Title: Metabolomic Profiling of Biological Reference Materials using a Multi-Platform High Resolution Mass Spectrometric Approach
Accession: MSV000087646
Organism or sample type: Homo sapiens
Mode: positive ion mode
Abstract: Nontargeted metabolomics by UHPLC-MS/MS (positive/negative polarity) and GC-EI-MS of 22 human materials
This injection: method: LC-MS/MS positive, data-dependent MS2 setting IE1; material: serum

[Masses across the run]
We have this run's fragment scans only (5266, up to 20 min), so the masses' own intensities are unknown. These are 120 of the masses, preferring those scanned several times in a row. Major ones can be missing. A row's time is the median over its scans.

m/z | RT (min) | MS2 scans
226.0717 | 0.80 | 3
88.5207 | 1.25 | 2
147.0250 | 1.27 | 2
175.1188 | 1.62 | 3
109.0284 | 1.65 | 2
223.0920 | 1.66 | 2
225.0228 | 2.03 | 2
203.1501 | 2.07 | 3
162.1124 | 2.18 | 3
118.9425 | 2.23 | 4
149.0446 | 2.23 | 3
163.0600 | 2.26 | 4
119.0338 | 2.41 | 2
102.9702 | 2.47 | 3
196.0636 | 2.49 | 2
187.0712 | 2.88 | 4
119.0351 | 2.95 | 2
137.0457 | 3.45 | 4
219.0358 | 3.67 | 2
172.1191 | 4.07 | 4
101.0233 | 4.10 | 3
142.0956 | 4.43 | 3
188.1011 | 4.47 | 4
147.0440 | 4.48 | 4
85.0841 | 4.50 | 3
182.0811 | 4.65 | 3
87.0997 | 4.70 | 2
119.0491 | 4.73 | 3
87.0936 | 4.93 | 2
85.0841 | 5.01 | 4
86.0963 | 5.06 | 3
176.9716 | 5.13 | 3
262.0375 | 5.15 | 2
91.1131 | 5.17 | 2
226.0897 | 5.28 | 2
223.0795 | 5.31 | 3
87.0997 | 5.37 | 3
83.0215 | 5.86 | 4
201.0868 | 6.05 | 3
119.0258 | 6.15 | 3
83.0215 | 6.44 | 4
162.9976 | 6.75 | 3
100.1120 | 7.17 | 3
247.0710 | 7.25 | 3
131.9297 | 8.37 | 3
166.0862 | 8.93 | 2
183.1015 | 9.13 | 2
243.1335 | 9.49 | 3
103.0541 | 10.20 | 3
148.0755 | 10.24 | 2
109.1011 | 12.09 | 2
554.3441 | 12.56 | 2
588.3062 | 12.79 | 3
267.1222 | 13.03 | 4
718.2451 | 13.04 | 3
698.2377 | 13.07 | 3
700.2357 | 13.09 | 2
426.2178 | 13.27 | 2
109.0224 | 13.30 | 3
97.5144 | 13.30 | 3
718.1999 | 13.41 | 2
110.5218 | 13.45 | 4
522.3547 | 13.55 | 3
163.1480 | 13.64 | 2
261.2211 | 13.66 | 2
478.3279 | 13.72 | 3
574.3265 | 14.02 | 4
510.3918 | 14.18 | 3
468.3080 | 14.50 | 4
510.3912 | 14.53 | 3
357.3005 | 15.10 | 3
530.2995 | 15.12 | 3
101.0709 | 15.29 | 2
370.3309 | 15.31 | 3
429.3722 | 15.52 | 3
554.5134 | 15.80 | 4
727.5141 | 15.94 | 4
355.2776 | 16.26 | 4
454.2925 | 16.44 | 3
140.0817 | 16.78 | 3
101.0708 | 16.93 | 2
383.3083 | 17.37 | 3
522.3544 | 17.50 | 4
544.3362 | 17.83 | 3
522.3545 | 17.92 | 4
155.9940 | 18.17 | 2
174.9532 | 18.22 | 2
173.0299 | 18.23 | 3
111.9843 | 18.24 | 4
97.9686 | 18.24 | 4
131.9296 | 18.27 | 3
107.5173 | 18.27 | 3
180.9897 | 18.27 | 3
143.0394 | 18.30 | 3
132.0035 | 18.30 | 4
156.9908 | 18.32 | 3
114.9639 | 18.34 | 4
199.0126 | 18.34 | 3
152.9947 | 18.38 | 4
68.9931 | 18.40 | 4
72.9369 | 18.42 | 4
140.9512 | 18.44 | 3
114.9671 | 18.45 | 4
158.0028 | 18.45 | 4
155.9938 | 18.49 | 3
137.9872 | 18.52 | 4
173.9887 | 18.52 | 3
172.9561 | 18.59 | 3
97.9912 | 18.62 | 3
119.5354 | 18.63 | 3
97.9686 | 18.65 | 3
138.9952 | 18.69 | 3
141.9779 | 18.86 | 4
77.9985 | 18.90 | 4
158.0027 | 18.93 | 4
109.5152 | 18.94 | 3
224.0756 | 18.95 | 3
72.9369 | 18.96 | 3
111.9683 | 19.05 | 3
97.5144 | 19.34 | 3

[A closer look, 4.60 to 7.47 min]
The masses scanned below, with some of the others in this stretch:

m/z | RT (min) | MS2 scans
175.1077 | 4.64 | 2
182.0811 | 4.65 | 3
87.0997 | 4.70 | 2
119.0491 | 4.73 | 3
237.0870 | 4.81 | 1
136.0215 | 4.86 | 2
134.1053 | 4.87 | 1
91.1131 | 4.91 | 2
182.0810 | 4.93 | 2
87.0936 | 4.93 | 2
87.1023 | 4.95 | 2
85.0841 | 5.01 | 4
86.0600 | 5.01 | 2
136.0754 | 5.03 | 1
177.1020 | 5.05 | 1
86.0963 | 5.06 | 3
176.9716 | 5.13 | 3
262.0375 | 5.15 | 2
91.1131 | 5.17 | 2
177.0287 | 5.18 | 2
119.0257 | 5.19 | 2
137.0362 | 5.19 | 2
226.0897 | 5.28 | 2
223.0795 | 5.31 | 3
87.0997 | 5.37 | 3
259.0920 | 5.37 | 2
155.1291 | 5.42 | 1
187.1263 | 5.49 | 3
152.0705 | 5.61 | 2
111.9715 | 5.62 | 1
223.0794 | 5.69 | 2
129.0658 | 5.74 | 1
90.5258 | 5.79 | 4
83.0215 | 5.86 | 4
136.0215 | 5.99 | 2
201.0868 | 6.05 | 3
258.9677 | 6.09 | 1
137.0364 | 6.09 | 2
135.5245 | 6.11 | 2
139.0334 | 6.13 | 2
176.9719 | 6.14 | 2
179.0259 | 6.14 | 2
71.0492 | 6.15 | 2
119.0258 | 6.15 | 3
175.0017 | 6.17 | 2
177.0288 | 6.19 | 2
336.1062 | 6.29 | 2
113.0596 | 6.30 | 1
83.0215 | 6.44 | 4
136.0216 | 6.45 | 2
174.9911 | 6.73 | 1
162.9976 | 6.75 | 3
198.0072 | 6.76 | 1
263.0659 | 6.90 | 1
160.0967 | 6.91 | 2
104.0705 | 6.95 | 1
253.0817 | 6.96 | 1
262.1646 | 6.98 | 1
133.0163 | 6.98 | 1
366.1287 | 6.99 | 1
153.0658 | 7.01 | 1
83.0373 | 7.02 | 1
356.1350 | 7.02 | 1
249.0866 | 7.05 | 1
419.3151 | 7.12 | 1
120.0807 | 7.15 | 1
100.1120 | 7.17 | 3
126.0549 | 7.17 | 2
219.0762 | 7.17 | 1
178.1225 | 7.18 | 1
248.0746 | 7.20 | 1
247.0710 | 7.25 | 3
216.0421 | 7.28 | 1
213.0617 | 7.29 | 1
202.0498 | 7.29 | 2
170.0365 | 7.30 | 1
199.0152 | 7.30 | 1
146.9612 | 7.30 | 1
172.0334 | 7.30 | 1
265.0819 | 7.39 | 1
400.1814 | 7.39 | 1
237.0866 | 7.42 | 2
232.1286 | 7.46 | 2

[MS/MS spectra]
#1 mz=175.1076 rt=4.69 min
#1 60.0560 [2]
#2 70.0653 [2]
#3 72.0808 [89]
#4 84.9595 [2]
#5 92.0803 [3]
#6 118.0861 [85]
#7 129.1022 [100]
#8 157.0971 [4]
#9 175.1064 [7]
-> C7H14N2O3, seen as [M+H]+. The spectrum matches Gly-Val, CC(C)C(N=C(O)CN)C(=O)O (MSI level 2). Ambiguous: CC(CC(N)=O)NC(C)C(=O)O fits too.
Fragment ions: 70.0653 C4H8N+; 72.0808 C4H10N+; 118.0861 C5H12NO2+ (C2H3NO lost); 129.1022 C6H13N2O+ (CH2O2 lost); 157.0971 C7H13N2O2+ (H2O lost); 175.1064 C7H15N2O3+ precursor

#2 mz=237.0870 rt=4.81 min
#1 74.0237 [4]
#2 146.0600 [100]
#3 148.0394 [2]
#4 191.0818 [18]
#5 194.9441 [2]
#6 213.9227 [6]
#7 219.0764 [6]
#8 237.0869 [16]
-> Composition C11H13N2O4+; not identified further.
Structure candidates for C11H12N2O4 [M+H]+, most likely first: 3-(3-hydroxy-2-oxo-2,3-dihydro-1H-indol-3-yl)-alanine, NC(CC1(O)C(=O)Nc2ccccc21)C(=O)O, p=18%; O=C(O)C(Cc1c[nH]c2ccc(O)cc12)NO, p=6%; Formylkynurenine, NC(CC(=O)c1ccccc1NC=O)C(=O)O, p=4%; none of these, p=72%
Fragment ions: 146.0600 C9H8NO+ (C2H5NO3 lost); 191.0818 C10H11N2O2+ (CH2O2 lost); 219.0764 C11H11N2O3+ (H2O lost); 237.0869 C11H13N2O4+ precursor

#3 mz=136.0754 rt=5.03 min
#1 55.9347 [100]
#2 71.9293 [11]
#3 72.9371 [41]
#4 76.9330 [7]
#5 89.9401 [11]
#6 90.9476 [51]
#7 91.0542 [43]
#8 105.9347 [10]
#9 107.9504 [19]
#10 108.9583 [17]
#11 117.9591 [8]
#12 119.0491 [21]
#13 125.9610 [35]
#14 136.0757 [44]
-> Ion formula probably C8H10NO+. May be an in-source fragment.

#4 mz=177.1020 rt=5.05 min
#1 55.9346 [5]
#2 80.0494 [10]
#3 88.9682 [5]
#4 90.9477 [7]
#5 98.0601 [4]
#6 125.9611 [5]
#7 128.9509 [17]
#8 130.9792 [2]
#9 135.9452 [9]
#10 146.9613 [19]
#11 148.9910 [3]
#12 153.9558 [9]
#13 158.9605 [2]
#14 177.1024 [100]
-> Ion formula probably C10H13N2O+.

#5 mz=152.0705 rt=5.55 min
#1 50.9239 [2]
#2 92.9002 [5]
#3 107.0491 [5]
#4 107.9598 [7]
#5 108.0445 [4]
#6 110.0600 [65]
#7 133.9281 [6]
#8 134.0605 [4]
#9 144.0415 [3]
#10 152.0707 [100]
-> Likely Acetaminophen, CC(=O)Nc1ccc(O)cc1 (C8H9NO2, [M+H]+).
Structure candidates for C8H9NO2 [M+H]+, most likely first: Acetaminophen, CC(=O)Nc1ccc(O)cc1, p=71%; none of these, p=29%
Fragment ions: 107.0491 C7H7O+ (CH3NO lost); 108.0445 C6H6NO+ (C2H4O lost); 110.0600 C6H8NO+ (C2H2O lost); 134.0605 C8H8NO+ (H2O lost); 152.0707 C8H10NO2+ precursor

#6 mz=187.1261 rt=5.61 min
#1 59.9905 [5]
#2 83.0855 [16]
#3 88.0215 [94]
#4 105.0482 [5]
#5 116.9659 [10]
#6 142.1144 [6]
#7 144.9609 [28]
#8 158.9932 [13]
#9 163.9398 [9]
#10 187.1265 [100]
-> Likely formula C9H18N2S ([M+H]+, ion C9H19N2S+).
Structure candidates for C9H18N2S [M+H]+, most likely first: CSCC(N)=NC1CCCCC1 (in silico), p=13%; 3-cyclohexyl-1,1-dimethylthiourea, CN(C)C(=S)NC1CCCCC1, p=5%; 3-butyl-2,3,6,7-tetrahydro-1,4-thiazepin-5-amine, CCCCC1CSCCC(N)=N1, p=4%; 1-ethyl-3-(1-methylcyclopentyl)thiourea, CCNC(=S)NC1(C)CCCC1, p=3%; none of these, p=75%
Fragment ions: 59.9905 CH2NS+; 83.0855 C6H11+; 88.0215 C3H6NS+ (C6H13N lost); 105.0482 C3H9N2S+ (C6H10 lost); 187.1265 C9H19N2S+ precursor

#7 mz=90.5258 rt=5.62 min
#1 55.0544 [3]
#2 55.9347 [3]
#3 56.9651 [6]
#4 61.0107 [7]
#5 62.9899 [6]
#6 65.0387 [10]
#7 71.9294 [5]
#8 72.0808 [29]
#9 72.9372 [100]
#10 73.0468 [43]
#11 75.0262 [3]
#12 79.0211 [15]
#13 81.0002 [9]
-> Unknown.

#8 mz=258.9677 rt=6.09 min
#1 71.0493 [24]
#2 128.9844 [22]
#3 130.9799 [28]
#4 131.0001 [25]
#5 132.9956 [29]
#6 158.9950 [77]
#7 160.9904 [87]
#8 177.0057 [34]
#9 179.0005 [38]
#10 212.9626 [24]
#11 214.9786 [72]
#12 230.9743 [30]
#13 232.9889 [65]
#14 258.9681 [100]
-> Neutral losses: CO2 to 214.9786, CH2O2 to 212.9626, H3PO4 to 160.9904.

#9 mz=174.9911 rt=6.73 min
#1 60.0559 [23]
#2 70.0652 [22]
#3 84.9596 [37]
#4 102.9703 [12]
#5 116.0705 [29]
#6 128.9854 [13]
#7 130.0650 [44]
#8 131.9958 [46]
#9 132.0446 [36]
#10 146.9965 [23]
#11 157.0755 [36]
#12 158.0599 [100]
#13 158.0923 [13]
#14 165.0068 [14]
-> Reads as calcium adduct ion (CaC4H7O5+). This scan alone may not settle the call.

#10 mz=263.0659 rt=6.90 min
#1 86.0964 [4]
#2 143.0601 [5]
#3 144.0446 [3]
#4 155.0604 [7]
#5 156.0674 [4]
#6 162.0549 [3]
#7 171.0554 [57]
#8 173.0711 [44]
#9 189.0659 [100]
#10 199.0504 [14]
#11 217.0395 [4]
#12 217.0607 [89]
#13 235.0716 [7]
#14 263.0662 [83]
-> Likely formula C12H10N2O5 ([M+H]+, ion C12H11N2O5+).
Fragment ions: 143.0601 C9H7N2+; 155.0604 C10H7N2+; 171.0554 C10H7N2O+ (C2H4O4 lost); 173.0711 C10H9N2O+ (C2H2O4 lost); 189.0659 C10H9N2O2+ (C2H2O3 lost); 199.0504 C11H7N2O2+ (CH2O2 + H2O lost); 217.0607 C11H9N2O3+ (CH2O2 lost); 235.0716 C11H11N2O4+ (CO lost); 263.0662 C12H11N2O5+ precursor

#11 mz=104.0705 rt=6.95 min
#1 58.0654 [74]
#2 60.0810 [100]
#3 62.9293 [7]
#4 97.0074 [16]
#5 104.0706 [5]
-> Likely formula C4H9NO2 ([M+H]+, ion C4H10NO2+).
Structure candidates for C4H9NO2 [M+H]+, most likely first: N-Ethylglycine, CCNCC(=O)O, p=33%; Dimethylglycine, CN(C)CC(=O)O, p=9%; 2-aminobutyric acid, CCC(N)C(=O)O, p=6%; Methyl L-alaninate, COC(=O)C(C)N, p=5%; none of these, p=47%
Fragment ions: 58.0654 C3H8N+ (CH2O2 lost); 60.0810 C3H10N+ (CO2 lost); 104.0706 C4H10NO2+ precursor

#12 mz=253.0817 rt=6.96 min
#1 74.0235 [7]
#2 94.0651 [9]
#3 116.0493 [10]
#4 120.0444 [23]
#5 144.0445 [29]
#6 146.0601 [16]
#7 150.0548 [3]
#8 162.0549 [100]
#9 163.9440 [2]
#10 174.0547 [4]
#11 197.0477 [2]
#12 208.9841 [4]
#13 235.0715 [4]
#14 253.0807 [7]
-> Likely formula C11H12N2O5 ([M+H]+, ion C11H13N2O5+).
Structure candidates for C11H12N2O5 [M+H]+, most likely first: NC(CC(=O)Nc1ccccc1C(=O)O)C(=O)O (in silico), p=11%; 2-[(2-aminobenzoyl)amino]butanedioic acid, Nc1ccccc1C(=O)NC(CC(=O)O)C(=O)O, p=11%; 2-amino-4-[2-(carboxyamino)phenyl]-4-oxobutanoic acid, NC(CC(=O)c1ccccc1NC(=O)O)C(=O)O, p=4%; none of these, p=74%
Fragment ions: 74.0235 C2H4NO2+; 94.0651 C6H8N+; 116.0493 C8H6N+; 120.0444 C7H6NO+; 144.0445 C9H6NO+; 146.0601 C9H8NO+; 162.0549 C9H8NO2+ (C2H5NO3 lost); 174.0547 C10H8NO2+ (CH5NO3 lost); 253.0807 C11H13N2O5+ precursor

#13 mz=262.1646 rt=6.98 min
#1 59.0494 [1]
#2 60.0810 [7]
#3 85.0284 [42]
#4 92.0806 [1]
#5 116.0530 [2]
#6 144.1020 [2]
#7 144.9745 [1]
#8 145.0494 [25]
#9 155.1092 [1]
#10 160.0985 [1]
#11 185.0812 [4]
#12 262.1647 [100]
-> CAR 5:0;O, C12H23NO5, [M+H]+; acylcarnitine by its class-specific fragments.
Fragment ions: 60.0810 C3H10N+; 85.0284 C4H5O2+; 144.1020 C7H14NO2+; 145.0494 C6H9O4+; 185.0812 C9H13O4+; 262.1647 C12H24NO5+ precursor

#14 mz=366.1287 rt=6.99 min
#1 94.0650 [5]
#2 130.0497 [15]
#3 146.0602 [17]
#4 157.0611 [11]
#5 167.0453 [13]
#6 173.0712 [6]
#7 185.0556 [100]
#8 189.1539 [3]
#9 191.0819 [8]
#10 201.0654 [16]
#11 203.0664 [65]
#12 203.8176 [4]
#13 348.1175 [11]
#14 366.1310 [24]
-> Ion formula probably C16H20N3O7+.
Fragment ions: 94.0650 C6H8N+; 130.0497 C5H8NO3+; 146.0602 C9H8NO+; 157.0611 C6H9N2O3+; 167.0453 C7H7N2O3+; 173.0712 C10H9N2O+; 185.0556 C7H9N2O4+; 191.0819 C10H11N2O2+; 201.0654 C11H9N2O2+; 203.0664 C7H11N2O5+; 366.1310 C16H20N3O7+ precursor

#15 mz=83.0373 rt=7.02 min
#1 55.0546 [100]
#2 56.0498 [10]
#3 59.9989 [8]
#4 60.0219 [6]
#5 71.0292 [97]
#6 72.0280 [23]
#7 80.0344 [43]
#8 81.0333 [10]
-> Not annotated.

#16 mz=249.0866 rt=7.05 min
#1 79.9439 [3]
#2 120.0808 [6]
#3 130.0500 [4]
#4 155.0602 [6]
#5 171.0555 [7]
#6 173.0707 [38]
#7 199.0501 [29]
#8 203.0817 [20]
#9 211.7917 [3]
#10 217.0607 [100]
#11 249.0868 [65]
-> Likely formula C12H12N2O4 ([M+H]+, ion C12H13N2O4+).
Structure candidates for C12H12N2O4 [M+H]+, most likely first: COCC(=CC(=O)O)c1ccc2[nH]c(=O)[nH]c2c1, p=11%; none of these, p=89%
Fragment ions: 120.0808 C8H10N+; 155.0602 C10H7N2+ (C2H6O4 lost); 171.0555 C10H7N2O+ (C2H6O3 lost); 173.0707 C10H9N2O+ (C2H4O3 lost); 199.0501 C11H7N2O2+; 203.0817 C11H11N2O2+ (CH2O2 lost); 217.0607 C11H9N2O3+ (CH4O lost); 249.0868 C12H13N2O4+ precursor

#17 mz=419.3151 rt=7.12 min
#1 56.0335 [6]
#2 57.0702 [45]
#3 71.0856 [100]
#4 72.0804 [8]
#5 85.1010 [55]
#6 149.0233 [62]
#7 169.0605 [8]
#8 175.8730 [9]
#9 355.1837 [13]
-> Likely formula C26H42O4 ([M+H]+, ion C26H43O4+).
Fragment ions: 57.0702 C4H9+; 71.0856 C5H11+; 85.1010 C6H13+; 149.0233 C8H5O3+

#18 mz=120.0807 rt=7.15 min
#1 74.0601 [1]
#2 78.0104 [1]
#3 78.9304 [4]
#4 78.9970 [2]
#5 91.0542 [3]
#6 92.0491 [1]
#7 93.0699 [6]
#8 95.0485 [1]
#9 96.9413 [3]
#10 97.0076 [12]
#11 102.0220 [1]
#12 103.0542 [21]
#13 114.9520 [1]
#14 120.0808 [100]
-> Composition C8H10N+; not identified further.
Fragment ions: 91.0542 C7H7+ (CH3N lost); 92.0491 C6H6N+ (C2H4 lost); 93.0699 C7H9+ (HCN lost); 103.0542 C8H7+ (NH3 lost); 120.0808 C8H10N+ precursor

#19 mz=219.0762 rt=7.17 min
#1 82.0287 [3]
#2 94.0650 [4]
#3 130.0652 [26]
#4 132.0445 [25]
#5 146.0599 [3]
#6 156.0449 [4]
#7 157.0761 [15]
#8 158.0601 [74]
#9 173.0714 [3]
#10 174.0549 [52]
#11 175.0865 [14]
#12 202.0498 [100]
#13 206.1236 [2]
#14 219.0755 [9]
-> Likely formula C11H10N2O3 ([M+H]+, ion C11H11N2O3+).
Structure candidates for C11H10N2O3 [M+H]+, most likely first: 2-amino-3-(2-oxoindol-3-yl)propanoic acid, NC(CC1=c2ccccc2=NC1=O)C(=O)O, p=11%; 2-amino-2-(4-oxo-1H-quinolin-3-yl)acetic acid, NC(C(=O)O)c1c[nH]c2ccccc2c1=O, p=5%; 2-amino-3-(1H-indol-3-yl)-3-oxopropanoic acid, NC(C(=O)O)C(=O)c1c[nH]c2ccccc12, p=4%; none of these, p=80%
Fragment ions: 94.0650 C6H8N+; 130.0652 C9H8N+ (C2H3NO3 lost); 132.0445 C8H6NO+ (C3H5NO2 lost); 156.0449 C10H6NO+ (CH5NO2 lost); 157.0761 C10H9N2+ (CH2O3 lost); 158.0601 C10H8NO+ (CH3NO2 lost); 174.0549 C10H8NO2+ (CH3NO lost); 175.0865 C10H11N2O+ (CO2 lost); 202.0498 C11H8NO3+ (NH3 lost); 219.0755 C11H11N2O3+ precursor

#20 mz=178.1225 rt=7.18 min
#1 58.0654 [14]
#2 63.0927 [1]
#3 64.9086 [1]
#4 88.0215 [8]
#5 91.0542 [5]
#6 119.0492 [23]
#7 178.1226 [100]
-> Composition C11H16NO+; not identified further.
Structure candidates for C11H16NO [M]+, most likely first: (3-formylphenyl)methyl-trimethylazanium, C[N+](C)(C)Cc1cccc(C=O)c1, p=34%; (2-formylphenyl)methyl-trimethylazanium, C[N+](C)(C)Cc1ccccc1C=O, p=27%; trimethyl(phenacyl)azanium, C[N+](C)(C)CC(=O)c1ccccc1, p=16%; (4-formylphenyl)methyl-trimethylazanium, C[N+](C)(C)Cc1ccc(C=O)cc1, p=4%; none of these, p=19%
Fragment ions: 58.0654 C3H8N+; 91.0542 C7H7+ (C4H9NO lost); 119.0492 C8H7O+ (C3H9N lost); 178.1226 C11H16NO+ precursor

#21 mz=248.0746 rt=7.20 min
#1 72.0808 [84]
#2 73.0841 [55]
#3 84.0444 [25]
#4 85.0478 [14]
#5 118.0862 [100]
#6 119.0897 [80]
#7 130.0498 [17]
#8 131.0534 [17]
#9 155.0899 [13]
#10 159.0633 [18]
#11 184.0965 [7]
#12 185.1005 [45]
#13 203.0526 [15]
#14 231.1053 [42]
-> Composition C12H11N2O4+; not identified further. The selected precursor is its M+1 isotope peak.

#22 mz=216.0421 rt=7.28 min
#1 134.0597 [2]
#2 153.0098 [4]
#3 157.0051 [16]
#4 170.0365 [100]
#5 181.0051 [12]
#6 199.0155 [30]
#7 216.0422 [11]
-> 3-Chlorotyrosine, C9H10ClNO3, [M+H]+, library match (level 2). SMILES NC(Cc1ccc(O)c(Cl)c1)C(=O)O.
Fragment ions: 134.0597 C8H8NO+ (CH3ClO2 lost); 153.0098 C8H6ClO+ (CH5NO2 lost); 157.0051 C7H6ClO2+ (C2H5NO lost); 170.0365 C8H9ClNO+ (CH2O2 lost); 181.0051 C9H6ClO2+ (H2O + NH3 lost); 199.0155 C9H8ClO3+ (NH3 lost); 216.0422 C9H11ClNO3+ precursor

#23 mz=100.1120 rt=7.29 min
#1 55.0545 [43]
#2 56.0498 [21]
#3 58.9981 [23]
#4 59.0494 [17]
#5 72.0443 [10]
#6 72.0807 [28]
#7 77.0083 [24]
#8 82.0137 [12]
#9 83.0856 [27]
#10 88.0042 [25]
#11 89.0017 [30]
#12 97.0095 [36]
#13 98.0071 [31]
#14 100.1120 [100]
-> Likely formula C6H13N ([M+H]+, ion C6H14N+).

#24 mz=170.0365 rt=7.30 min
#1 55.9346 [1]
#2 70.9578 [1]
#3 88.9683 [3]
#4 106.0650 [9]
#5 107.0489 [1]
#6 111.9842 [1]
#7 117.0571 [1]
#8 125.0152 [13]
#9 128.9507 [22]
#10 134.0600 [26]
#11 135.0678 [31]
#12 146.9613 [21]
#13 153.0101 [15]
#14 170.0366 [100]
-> Composition C8H9ClNO+; not identified further. May be an in-source fragment.
Fragment ions: 106.0650 C7H8N+ (CHClO lost); 125.0152 C7H6Cl+ (CH3NO lost); 134.0600 C8H8NO+ (HCl lost); 135.0678 C8H9NO+•; 153.0101 C8H6ClO+ (NH3 lost); 170.0366 C8H9ClNO+ precursor

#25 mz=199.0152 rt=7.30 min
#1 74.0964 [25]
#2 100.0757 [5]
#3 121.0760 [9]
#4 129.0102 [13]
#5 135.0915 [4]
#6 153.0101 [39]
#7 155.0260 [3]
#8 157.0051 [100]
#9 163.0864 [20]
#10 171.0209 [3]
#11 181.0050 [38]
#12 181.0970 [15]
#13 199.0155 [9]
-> Appears at about the same time as scan 22, and together they fit one molecule, C9H10ClNO3, as [M+H]+ there and [M+H-NH3]+ here. The ion is then C9H8ClO3+.
Fragment ions: 129.0102 C6H6ClO+ (C3H2O2 lost); 153.0101 C8H6ClO+ (CH2O2 lost); 157.0051 C7H6ClO2+ (C2H2O lost); 181.0050 C9H6ClO2+ (H2O lost); 199.0155 C9H8ClO3+ precursor

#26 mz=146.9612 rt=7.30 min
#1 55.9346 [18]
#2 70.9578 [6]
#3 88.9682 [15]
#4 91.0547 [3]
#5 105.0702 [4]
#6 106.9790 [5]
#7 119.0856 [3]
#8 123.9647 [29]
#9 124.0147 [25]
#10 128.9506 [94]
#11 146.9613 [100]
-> Reads as inorganic or metal-containing ion.

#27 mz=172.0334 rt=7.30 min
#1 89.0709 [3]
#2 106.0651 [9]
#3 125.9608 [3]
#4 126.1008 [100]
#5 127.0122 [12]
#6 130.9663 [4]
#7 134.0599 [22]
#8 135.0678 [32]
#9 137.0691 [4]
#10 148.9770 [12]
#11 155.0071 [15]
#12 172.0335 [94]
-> Composition C8H9ClNO+; not identified further. The selected precursor is its M+2 isotope peak.

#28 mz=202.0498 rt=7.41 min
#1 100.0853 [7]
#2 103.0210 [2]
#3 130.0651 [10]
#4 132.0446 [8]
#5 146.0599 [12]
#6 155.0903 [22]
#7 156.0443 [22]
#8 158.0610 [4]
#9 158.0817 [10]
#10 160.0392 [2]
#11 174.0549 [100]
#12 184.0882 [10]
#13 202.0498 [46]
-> Composition C11H8NO3+; not identified further. May be an in-source fragment.
Fragment ions: 130.0651 C9H8N+ (C2O3 lost); 132.0446 C8H6NO+ (C3H2O2 lost); 146.0599 C9H8NO+ (C2O2 lost); 156.0443 C10H6NO+ (CH2O2 lost); 174.0549 C10H8NO2+ (CO lost); 202.0498 C11H8NO3+ precursor

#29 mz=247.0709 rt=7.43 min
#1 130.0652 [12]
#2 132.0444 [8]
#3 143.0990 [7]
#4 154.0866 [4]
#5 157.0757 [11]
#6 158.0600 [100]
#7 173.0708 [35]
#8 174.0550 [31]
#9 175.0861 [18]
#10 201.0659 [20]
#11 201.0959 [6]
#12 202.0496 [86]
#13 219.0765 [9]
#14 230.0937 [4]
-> Likely formula C12H10N2O4 ([M+H]+, ion C12H11N2O4+).
Structure candidates for C12H10N2O4 [M+H]+, most likely first: O=C1NC2(C(=O)O)CCC(=O)N2c2ccccc21, p=15%; none of these, p=85%
Fragment ions: 130.0652 C9H8N+; 132.0444 C8H6NO+; 157.0757 C10H9N2+ (C2H2O4 lost); 158.0600 C10H8NO+ (C2H3NO3 lost); 173.0708 C10H9N2O+ (C2H2O3 lost); 174.0550 C10H8NO2+ (C2H3NO2 lost); 175.0861 C10H11N2O+ (C2O3 lost); 201.0659 C11H9N2O2+ (CH2O2 lost); 202.0496 C11H8NO3+ (CH3NO lost); 219.0765 C11H11N2O3+ (CO lost)

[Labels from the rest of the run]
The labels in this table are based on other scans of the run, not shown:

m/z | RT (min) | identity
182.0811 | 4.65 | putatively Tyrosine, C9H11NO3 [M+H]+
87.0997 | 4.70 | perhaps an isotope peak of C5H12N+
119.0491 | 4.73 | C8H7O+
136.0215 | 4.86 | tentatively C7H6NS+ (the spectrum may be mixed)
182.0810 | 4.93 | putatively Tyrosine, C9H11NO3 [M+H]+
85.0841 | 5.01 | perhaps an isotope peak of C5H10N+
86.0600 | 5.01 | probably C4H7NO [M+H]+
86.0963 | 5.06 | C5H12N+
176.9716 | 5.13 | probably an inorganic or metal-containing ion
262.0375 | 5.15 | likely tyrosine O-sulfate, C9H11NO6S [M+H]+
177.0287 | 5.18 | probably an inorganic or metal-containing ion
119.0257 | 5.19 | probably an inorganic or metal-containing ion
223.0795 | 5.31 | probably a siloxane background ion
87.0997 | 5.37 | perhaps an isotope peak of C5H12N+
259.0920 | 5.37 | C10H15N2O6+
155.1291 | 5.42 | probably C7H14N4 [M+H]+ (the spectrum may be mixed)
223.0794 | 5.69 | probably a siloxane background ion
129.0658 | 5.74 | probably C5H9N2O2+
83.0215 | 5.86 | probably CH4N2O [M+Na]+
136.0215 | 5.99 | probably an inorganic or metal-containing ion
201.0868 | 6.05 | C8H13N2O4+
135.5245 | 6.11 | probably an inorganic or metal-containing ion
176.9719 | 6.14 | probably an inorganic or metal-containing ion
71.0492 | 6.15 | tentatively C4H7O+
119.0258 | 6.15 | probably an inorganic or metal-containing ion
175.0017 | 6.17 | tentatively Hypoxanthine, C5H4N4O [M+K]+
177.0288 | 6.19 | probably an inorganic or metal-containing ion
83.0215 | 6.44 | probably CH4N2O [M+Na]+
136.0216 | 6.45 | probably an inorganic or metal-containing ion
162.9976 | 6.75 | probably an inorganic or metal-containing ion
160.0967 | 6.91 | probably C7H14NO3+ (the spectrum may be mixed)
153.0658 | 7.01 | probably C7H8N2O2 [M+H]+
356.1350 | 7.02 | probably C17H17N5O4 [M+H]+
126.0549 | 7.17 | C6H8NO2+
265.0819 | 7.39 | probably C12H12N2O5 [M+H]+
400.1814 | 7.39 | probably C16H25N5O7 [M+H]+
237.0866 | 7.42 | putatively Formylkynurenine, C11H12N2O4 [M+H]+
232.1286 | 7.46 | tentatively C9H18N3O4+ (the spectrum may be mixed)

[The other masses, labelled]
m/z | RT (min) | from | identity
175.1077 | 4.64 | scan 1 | putatively Gly-Val or an isomer, C7H14N2O3 [M+H]+
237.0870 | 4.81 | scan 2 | C11H13N2O4+
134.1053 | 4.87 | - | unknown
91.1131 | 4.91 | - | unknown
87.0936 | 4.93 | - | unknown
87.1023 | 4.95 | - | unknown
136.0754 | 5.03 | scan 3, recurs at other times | tentatively C8H10NO+ (perhaps background, or a peak's tail)
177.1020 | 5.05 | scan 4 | tentatively C10H13N2O+
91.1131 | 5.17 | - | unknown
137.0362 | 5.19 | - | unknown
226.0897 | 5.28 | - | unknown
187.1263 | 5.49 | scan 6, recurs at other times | probably C9H18N2S [M+H]+ (perhaps background, or a peak's tail)
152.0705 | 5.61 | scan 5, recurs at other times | likely Acetaminophen, C8H9NO2 [M+H]+ (perhaps background, or a peak's tail)
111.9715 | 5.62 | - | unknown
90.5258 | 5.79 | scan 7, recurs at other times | unknown (perhaps background, or a peak's tail)
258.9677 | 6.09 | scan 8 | unknown
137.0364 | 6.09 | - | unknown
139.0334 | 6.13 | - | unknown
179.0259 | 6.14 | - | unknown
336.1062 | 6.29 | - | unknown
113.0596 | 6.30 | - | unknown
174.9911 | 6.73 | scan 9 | probably a calcium adduct ion
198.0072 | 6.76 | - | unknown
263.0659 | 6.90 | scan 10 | probably C12H10N2O5 [M+H]+
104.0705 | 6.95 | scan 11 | probably C4H9NO2 [M+H]+
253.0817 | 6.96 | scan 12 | probably C11H12N2O5 [M+H]+
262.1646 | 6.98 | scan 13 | CAR 5:0;O, C12H23NO5 [M+H]+
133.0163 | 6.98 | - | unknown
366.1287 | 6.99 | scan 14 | tentatively C16H20N3O7+
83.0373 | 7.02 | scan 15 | unknown
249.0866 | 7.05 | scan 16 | probably C12H12N2O4 [M+H]+
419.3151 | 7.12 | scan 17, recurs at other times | probably C26H42O4 [M+H]+ (perhaps background, or a peak's tail)
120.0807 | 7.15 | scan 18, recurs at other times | C8H10N+ (perhaps background, or a peak's tail)
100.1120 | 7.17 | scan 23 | probably C6H13N [M+H]+
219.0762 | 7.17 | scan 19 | probably C11H10N2O3 [M+H]+
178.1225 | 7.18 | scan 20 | C11H16NO+
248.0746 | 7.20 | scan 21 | perhaps an isotope peak of C12H11N2O4+
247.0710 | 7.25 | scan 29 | probably C12H10N2O4 [M+H]+
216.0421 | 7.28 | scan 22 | putatively 3-Chlorotyrosine, C9H10ClNO3 [M+H]+
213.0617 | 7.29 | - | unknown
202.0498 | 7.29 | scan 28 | C11H8NO3+
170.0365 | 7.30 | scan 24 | C8H9ClNO+
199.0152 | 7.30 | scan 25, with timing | probably [M+H-NH3]+ of the molecule that gives 216.0421 (putatively 3-Chlorotyrosine)
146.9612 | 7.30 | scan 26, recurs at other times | probably an inorganic or metal-containing ion (perhaps background, or a peak's tail)
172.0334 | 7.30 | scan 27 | perhaps an isotope peak of C8H9ClNO+

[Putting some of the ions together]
- At 7.28 min, 2 masses probably come from one molecule, putatively 3-Chlorotyrosine (C9H10ClNO3): 216.0421 [M+H]+ and 199.0152 [M+H-NH3]+.